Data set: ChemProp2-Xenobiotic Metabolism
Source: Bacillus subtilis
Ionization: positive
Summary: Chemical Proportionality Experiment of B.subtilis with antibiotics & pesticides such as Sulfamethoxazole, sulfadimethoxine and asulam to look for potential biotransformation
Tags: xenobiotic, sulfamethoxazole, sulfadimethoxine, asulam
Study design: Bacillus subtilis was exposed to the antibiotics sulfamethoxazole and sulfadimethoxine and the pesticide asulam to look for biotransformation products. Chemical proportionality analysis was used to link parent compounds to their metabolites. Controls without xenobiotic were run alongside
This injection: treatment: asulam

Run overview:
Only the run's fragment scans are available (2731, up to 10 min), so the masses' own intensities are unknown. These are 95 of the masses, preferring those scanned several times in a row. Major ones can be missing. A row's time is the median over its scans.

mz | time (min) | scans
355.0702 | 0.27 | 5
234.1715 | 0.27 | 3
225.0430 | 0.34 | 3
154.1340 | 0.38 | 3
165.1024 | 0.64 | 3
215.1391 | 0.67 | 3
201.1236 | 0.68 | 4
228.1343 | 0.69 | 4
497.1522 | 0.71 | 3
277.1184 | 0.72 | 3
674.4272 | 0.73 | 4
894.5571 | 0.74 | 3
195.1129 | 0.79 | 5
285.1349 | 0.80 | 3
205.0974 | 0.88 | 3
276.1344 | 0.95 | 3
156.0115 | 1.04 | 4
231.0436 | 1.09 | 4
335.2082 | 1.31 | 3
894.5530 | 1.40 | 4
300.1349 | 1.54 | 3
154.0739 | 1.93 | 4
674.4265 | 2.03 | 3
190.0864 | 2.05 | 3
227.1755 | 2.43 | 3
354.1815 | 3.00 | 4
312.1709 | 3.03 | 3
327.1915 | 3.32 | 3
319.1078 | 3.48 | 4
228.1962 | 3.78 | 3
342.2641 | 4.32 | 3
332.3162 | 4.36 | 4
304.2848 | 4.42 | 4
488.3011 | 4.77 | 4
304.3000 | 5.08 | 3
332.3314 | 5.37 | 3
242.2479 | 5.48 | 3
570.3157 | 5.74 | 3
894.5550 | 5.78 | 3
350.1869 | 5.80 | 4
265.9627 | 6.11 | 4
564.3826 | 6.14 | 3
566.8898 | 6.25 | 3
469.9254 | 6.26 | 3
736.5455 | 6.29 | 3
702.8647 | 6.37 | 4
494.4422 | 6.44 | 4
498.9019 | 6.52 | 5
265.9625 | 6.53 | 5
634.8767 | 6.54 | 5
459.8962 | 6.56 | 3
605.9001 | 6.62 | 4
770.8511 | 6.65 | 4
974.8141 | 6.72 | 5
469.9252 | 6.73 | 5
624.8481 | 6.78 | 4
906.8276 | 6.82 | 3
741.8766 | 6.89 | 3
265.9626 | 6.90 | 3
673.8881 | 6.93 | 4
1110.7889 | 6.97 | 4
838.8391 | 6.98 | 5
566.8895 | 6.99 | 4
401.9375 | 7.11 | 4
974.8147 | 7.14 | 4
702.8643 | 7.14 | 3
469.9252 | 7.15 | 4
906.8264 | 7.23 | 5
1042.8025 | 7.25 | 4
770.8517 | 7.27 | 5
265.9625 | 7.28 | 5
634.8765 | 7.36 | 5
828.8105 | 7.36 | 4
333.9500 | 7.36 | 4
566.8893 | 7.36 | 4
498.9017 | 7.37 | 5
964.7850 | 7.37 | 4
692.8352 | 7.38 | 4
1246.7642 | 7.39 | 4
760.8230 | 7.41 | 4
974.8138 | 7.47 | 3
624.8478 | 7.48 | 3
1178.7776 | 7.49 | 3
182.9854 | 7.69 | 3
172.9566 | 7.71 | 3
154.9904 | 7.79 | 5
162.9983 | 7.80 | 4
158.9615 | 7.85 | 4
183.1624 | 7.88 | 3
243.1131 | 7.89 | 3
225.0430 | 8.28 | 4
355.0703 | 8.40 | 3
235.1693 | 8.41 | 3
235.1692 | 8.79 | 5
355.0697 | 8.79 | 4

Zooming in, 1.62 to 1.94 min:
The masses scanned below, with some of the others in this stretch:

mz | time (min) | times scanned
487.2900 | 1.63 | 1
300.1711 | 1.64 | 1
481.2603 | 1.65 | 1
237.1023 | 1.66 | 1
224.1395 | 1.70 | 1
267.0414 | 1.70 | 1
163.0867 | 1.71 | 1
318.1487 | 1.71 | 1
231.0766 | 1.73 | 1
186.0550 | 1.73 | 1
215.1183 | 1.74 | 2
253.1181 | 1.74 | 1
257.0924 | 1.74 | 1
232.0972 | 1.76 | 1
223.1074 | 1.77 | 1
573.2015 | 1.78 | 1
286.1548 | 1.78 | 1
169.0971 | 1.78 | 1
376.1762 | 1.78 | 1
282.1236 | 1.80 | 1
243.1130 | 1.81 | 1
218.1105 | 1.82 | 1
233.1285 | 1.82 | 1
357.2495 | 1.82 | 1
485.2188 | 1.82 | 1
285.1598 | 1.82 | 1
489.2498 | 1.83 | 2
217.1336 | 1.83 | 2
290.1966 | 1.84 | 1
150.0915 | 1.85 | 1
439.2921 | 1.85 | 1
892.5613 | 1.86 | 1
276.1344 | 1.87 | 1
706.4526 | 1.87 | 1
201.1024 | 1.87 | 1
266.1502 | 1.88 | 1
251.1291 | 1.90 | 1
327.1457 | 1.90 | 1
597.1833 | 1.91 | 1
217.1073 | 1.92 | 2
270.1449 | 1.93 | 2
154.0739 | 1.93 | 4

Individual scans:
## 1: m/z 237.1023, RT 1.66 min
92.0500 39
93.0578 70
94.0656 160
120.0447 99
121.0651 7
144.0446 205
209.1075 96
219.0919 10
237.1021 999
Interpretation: Ion C15H13N2O+, likely [M+H]+ of C15H12N2O; structure open. Confidence 0.93.
Annotated peaks:
  92.0500 C6H6N+
  93.0578 C6H7N+•
  94.0656 C6H8N+
  120.0447 C7H6NO+
  144.0446 C9H6NO+ (C6H7N lost)
  209.1075 C14H13N2+ (CO lost)
  219.0919 C15H11N2+ (H2O lost)
  237.1021 C15H13N2O+ (precursor)
Candidates for C15H12N2O [M+H]+, with the chance of each:
  1-(1H-indol-3-yl)-2-pyridin-3-ylethanone, O=C(Cc1cccnc1)c1c[nH]c2ccccc12 (0.14)
  1-(1H-indol-2-yl)-2-pyridin-3-ylethanone, O=C(Cc1cccnc1)c1cc2ccccc2[nH]1 (0.04)
  none of these (0.82)

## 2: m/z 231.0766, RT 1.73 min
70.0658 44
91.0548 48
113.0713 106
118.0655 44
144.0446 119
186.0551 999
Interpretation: Ion C12H11N2O3+, likely [M+H]+ of C12H10N2O3; structure open. Confidence 0.72.
Annotated peaks:
  91.0548 C7H7+
  118.0655 C8H8N+
  144.0446 C9H6NO+ (C3H5NO2 lost)
  186.0551 C11H8NO2+ (CH3NO lost)

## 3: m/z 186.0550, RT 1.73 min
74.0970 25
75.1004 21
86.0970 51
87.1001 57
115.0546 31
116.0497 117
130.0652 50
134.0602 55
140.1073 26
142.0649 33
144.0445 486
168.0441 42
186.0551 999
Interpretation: The ion is C11H8NO2+. Confidence 1.00.
Annotated peaks:
  115.0546 C9H7+ (C2HNO2 lost)
  116.0497 C8H6N+ (C3H2O2 lost)
  130.0652 C9H8N+ (C2O2 lost)
  142.0649 C10H8N+ (CO2 lost)
  144.0445 C9H6NO+ (C2H2O lost)
  168.0441 C11H6NO+ (H2O lost)
  186.0551 C11H8NO2+ (precursor)

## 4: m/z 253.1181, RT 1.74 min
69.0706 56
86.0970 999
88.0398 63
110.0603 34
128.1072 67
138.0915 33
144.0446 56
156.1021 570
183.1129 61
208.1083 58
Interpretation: The ion is C12H17N2O4+. Confidence 0.98. Class: Carboxylic acids and derivatives.
Annotated peaks:
  69.0706 C5H9+
  86.0970 C5H12N+
  88.0398 C3H6NO2+
  128.1072 C7H14NO+
  144.0446 C9H6NO+
  156.1021 C8H14NO2+ (C4H3NO2 lost)
  183.1129 C9H15N2O2+ (C3H2O2 lost)

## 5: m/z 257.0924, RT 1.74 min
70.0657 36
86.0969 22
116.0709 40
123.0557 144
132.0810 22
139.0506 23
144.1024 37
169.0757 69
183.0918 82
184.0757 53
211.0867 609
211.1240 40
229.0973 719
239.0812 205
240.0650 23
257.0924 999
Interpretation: The ion is C14H13N2O3+. Confidence 1.00.
Annotated peaks:
  70.0657 C4H8N+
  123.0557 C6H7N2O+
  169.0757 C11H9N2+ (C3H4O3 lost)
  183.0918 C12H11N2+ (C2H2O3 lost)
  184.0757 C12H10NO+ (C2H3NO2 lost)
  211.0867 C13H11N2O+ (CH2O2 lost)
  229.0973 C13H13N2O2+ (CO lost)
  239.0812 C14H11N2O2+ (H2O lost)
  257.0924 C14H13N2O3+ (precursor)

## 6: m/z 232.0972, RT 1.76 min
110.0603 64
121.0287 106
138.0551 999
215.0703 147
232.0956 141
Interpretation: The ion is C13H14NO3+. Confidence 0.99.
Annotated peaks:
  110.0603 C6H8NO+
  121.0287 C7H5O2+
  138.0551 C7H8NO2+ (C6H6O lost)
  215.0703 C13H11O3+ (NH3 lost)
  232.0956 C13H14NO3+ (precursor)

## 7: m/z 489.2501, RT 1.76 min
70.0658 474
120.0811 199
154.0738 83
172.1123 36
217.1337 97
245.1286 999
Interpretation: The ion is C28H33N4O4+. Confidence 1.00. Class: Carboxylic acids and derivatives.
Annotated peaks:
  70.0658 C4H8N+
  120.0811 C8H10N+
  217.1337 C13H17N2O+
  245.1286 C14H17N2O2+

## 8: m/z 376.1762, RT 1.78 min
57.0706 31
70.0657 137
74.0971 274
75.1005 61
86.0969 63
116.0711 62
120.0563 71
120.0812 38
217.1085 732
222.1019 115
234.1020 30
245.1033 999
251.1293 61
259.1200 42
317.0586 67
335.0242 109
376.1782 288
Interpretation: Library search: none. No confident formula. Low-mass fragments fit 120.0563 C6H6N3+, 116.0711 C5H10NO2+, 86.0969 C5H12N+, 74.0971 C4H12N+, 70.0657 C4H8N+.

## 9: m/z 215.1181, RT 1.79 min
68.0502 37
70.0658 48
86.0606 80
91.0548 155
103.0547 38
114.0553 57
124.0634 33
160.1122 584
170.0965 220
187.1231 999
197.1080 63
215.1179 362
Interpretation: The ion is C13H15N2O+. Confidence 0.97.
Annotated peaks:
  70.0658 C4H8N+
  86.0606 C4H8NO+
  91.0548 C7H7+
  160.1122 C11H14N+ (C2HNO lost)
  170.0965 C12H12N+ (CH3NO lost)
  187.1231 C12H15N2+ (CO lost)
  197.1080 C13H13N2+ (H2O lost)
  215.1179 C13H15N2O+ (precursor)

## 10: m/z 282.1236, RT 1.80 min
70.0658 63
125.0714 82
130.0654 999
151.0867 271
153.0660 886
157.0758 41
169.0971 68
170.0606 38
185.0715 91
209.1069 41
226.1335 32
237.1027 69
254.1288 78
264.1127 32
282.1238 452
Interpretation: Ion C16H16N3O2+, likely [M+H]+ of C16H15N3O2; structure open. Confidence 0.93.
Annotated peaks:
  70.0658 C4H8N+
  125.0714 C6H9N2O+
  130.0654 C9H8N+
  151.0867 C8H11N2O+
  153.0660 C7H9N2O2+
  157.0758 C10H9N2+
  185.0715 C11H9N2O+ (C5H7NO lost)
  237.1027 C15H13N2O+ (CH3NO lost)
  254.1288 C15H16N3O+ (CO lost)
  282.1238 C16H16N3O2+ (precursor)
Candidates for C16H15N3O2 [M+H]+, with the chance of each:
  O=C1NC(=Cc2c[nH]c3ccccc23)C(=O)N2CCCC12 (0.43)
  none of these (0.57)

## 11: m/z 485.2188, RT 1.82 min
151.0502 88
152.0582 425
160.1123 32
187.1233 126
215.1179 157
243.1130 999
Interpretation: The ion is C28H29N4O4+. Confidence 0.92.
Annotated peaks:
  151.0502 C7H7N2O2+
  152.0582 C7H8N2O2+•
  187.1233 C12H15N2+
  215.1179 C13H15N2O+
  243.1130 C14H15N2O2+

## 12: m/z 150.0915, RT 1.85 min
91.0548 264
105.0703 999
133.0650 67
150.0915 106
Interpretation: The ion is C9H12NO+. Confidence 1.00.
Annotated peaks:
  91.0548 C7H7+ (C2H5NO lost)
  105.0703 C8H9+ (CH3NO lost)
  133.0650 C9H9O+ (NH3 lost)
  150.0915 C9H12NO+ (precursor)

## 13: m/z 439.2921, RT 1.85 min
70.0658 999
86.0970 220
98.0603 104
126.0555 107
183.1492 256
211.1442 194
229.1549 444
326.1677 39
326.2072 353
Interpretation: Ion C22H39N4O5+, likely [M+H]+ of C22H38N4O5; structure open. Confidence 1.00. Class: Polypeptides.
Annotated peaks:
  70.0658 C4H8N+
  86.0970 C5H12N+
  98.0603 C5H8NO+
  126.0555 C6H8NO2+
  183.1492 C10H19N2O+
  211.1442 C11H19N2O2+
  229.1549 C11H21N2O3+
Candidates for C22H38N4O5 [M+H]+, with the chance of each:
  CC(C)CC(N)C(=O)N1CCCC1C(=O)N1CCCC1C(=O)NC(CC(C)C)C(=O)O (0.04)
  CCC(C)C(NC(=O)C1CCCN1C(=O)C1CCCN1C(=O)C(N)CC(C)C)C(=O)O (in silico) (0.04)
  CCC(C)C(N)C(=O)N1CCCC1C(=O)N1CCCC1C(=O)NC(C(=O)O)C(C)CC (in silico) (0.03)
  CCC(C)C(N)C(=O)N1CCCC1C(=O)N1CCCC1C(=O)NC(CC(C)C)C(=O)O (in silico) (0.03)
  none of these (0.86)

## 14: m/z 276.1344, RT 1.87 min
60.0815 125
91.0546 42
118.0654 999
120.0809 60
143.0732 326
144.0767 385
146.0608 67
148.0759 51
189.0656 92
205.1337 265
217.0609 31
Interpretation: The ion is C14H18N3O3+. This ion alone may not settle the call. Confidence 0.90.
Annotated peaks:
  60.0815 C3H10N+
  91.0546 C7H7+
  118.0654 C8H8N+
  120.0809 C8H10N+
  143.0732 C10H9N+•
  144.0767 C5H10N3O2+
  146.0608 C9H8NO+
  148.0759 C9H10NO+
  189.0656 C10H9N2O2+ (C4H9NO lost)
  205.1337 C12H17N2O+ (C2HNO2 lost)

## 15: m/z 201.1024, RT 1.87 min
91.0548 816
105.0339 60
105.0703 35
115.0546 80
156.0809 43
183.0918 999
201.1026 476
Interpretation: Ion C12H13N2O+, likely [M+H]+ of C12H12N2O; structure open. Confidence 0.96.
Annotated peaks:
  91.0548 C7H7+
  105.0339 C7H5O+ (C5H8N2 lost)
  115.0546 C9H7+ (C3H6N2O lost)
  156.0809 C11H10N+ (CH3NO lost)
  183.0918 C12H11N2+ (H2O lost)
  201.1026 C12H13N2O+ (precursor)
Candidates for C12H12N2O [M+H]+, with the chance of each:
  1-(1H-imidazol-5-yl)-3-phenylpropan-1-one, O=C(CCc1ccccc1)c1cnc[nH]1 (0.18)
  none of these (0.82)

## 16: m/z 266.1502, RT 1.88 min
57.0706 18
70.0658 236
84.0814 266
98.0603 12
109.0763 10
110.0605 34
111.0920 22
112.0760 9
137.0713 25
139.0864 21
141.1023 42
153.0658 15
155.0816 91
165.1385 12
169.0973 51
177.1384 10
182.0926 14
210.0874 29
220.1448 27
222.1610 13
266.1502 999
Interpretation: The ion is C13H20N3O3+. Confidence 0.98.
Annotated peaks:
  57.0706 C4H9+
  70.0658 C4H8N+
  84.0814 C5H10N+
  98.0603 C5H8NO+
  110.0605 C6H8NO+
  111.0920 C6H11N2+
  137.0713 C7H9N2O+
  139.0864 C7H11N2O+
  141.1023 C7H13N2O+
  153.0658 C7H9N2O2+
  155.0816 C7H11N2O2+
  165.1385 C10H17N2+
  169.0973 C8H13N2O2+ (C5H7NO lost)
  182.0926 C8H12N3O2+ (C5H8O lost)
  210.0874 C9H12N3O3+ (C4H8 lost)
  220.1448 C12H18N3O+ (CH2O2 lost)
  222.1610 C12H20N3O+ (CO2 lost)
  266.1502 C13H20N3O3+ (precursor)

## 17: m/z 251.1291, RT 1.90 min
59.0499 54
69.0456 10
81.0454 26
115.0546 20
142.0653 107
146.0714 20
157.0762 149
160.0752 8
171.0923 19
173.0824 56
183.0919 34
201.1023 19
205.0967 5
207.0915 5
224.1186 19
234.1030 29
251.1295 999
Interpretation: Ion C15H15N4+, likely [M+H]+ of C15H14N4; structure open. Confidence 0.83.
Annotated peaks:
  69.0456 C3H5N2+
  81.0454 C4H5N2+
  115.0546 C9H7+
  142.0653 C10H8N+
  146.0714 C8H8N3+
  157.0762 C10H9N2+ (C5H6N2 lost)
  171.0923 C11H11N2+ (C4H4N2 lost)
  173.0824 C9H9N4+ (C6H6 lost)
  183.0919 C12H11N2+ (C3H4N2 lost)
  224.1186 C14H14N3+ (HCN lost)
  234.1030 C15H12N3+ (NH3 lost)
  251.1295 C15H15N4+ (precursor)

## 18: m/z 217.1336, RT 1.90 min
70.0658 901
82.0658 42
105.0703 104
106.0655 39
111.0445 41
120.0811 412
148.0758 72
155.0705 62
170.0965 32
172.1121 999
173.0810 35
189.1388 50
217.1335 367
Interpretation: The ion is C13H17N2O+. Possibly formed in the source. Confidence 1.00.
Annotated peaks:
  70.0658 C4H8N+
  82.0658 C5H8N+
  105.0703 C8H9+
  120.0811 C8H10N+ (C5H7NO lost)
  148.0758 C9H10NO+ (C4H7N lost)
  172.1121 C12H14N+ (CH3NO lost)
  189.1388 C12H17N2+ (CO lost)
  217.1335 C13H17N2O+ (precursor)

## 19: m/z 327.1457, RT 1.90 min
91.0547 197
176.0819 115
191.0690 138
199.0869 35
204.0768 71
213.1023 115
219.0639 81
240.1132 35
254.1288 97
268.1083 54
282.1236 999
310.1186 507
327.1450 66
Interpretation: Ion C17H19N4O3+, likely [M+H]+ of C17H18N4O3; structure open. Confidence 0.98.
Annotated peaks:
  91.0547 C7H7+
  176.0819 C9H10N3O+
  191.0690 C9H9N3O2+•
  204.0768 C10H10N3O2+
  213.1023 C13H13N2O+
  254.1288 C15H16N3O+ (C2H3NO2 lost)
  268.1083 C15H14N3O2+ (C2H5NO lost)
  282.1236 C16H16N3O2+ (CH3NO lost)
  310.1186 C17H16N3O3+ (NH3 lost)
  327.1450 C17H19N4O3+ (precursor)

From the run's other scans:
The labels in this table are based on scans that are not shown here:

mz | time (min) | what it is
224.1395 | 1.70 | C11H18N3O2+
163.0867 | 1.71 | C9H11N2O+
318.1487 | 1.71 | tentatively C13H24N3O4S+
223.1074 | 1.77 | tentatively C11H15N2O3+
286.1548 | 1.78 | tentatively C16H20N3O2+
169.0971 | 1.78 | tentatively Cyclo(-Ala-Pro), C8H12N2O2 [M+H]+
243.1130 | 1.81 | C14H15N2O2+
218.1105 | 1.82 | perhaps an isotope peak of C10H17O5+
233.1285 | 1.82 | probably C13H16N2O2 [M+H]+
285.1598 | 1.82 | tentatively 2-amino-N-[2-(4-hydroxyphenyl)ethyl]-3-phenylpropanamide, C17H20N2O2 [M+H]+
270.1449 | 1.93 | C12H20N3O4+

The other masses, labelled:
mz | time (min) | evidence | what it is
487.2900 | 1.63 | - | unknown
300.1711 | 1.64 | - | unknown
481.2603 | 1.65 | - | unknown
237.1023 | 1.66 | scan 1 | probably C15H12N2O [M+H]+
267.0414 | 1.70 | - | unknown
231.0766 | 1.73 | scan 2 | probably C12H10N2O3 [M+H]+
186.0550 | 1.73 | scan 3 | C11H8NO2+
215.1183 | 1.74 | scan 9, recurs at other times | C13H15N2O+ (perhaps background, or a peak's tail)
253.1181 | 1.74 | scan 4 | C12H17N2O4+
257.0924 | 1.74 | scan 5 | C14H13N2O3+
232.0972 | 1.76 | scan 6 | C13H14NO3+
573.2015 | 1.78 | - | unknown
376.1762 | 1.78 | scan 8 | unknown
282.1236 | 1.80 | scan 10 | probably C16H15N3O2 [M+H]+
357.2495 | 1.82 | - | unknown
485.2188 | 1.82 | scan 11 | C28H29N4O4+
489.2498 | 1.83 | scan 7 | C28H33N4O4+
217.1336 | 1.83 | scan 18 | C13H17N2O+
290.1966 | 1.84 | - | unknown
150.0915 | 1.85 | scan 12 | C9H12NO+
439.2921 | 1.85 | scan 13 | probably C22H38N4O5 [M+H]+
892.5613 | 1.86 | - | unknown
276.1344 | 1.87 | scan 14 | probably C14H18N3O3+
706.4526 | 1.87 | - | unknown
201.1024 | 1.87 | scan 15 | probably C12H12N2O [M+H]+
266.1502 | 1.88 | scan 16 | C13H20N3O3+
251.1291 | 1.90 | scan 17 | probably C15H14N4 [M+H]+
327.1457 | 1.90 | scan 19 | probably C17H18N4O3 [M+H]+
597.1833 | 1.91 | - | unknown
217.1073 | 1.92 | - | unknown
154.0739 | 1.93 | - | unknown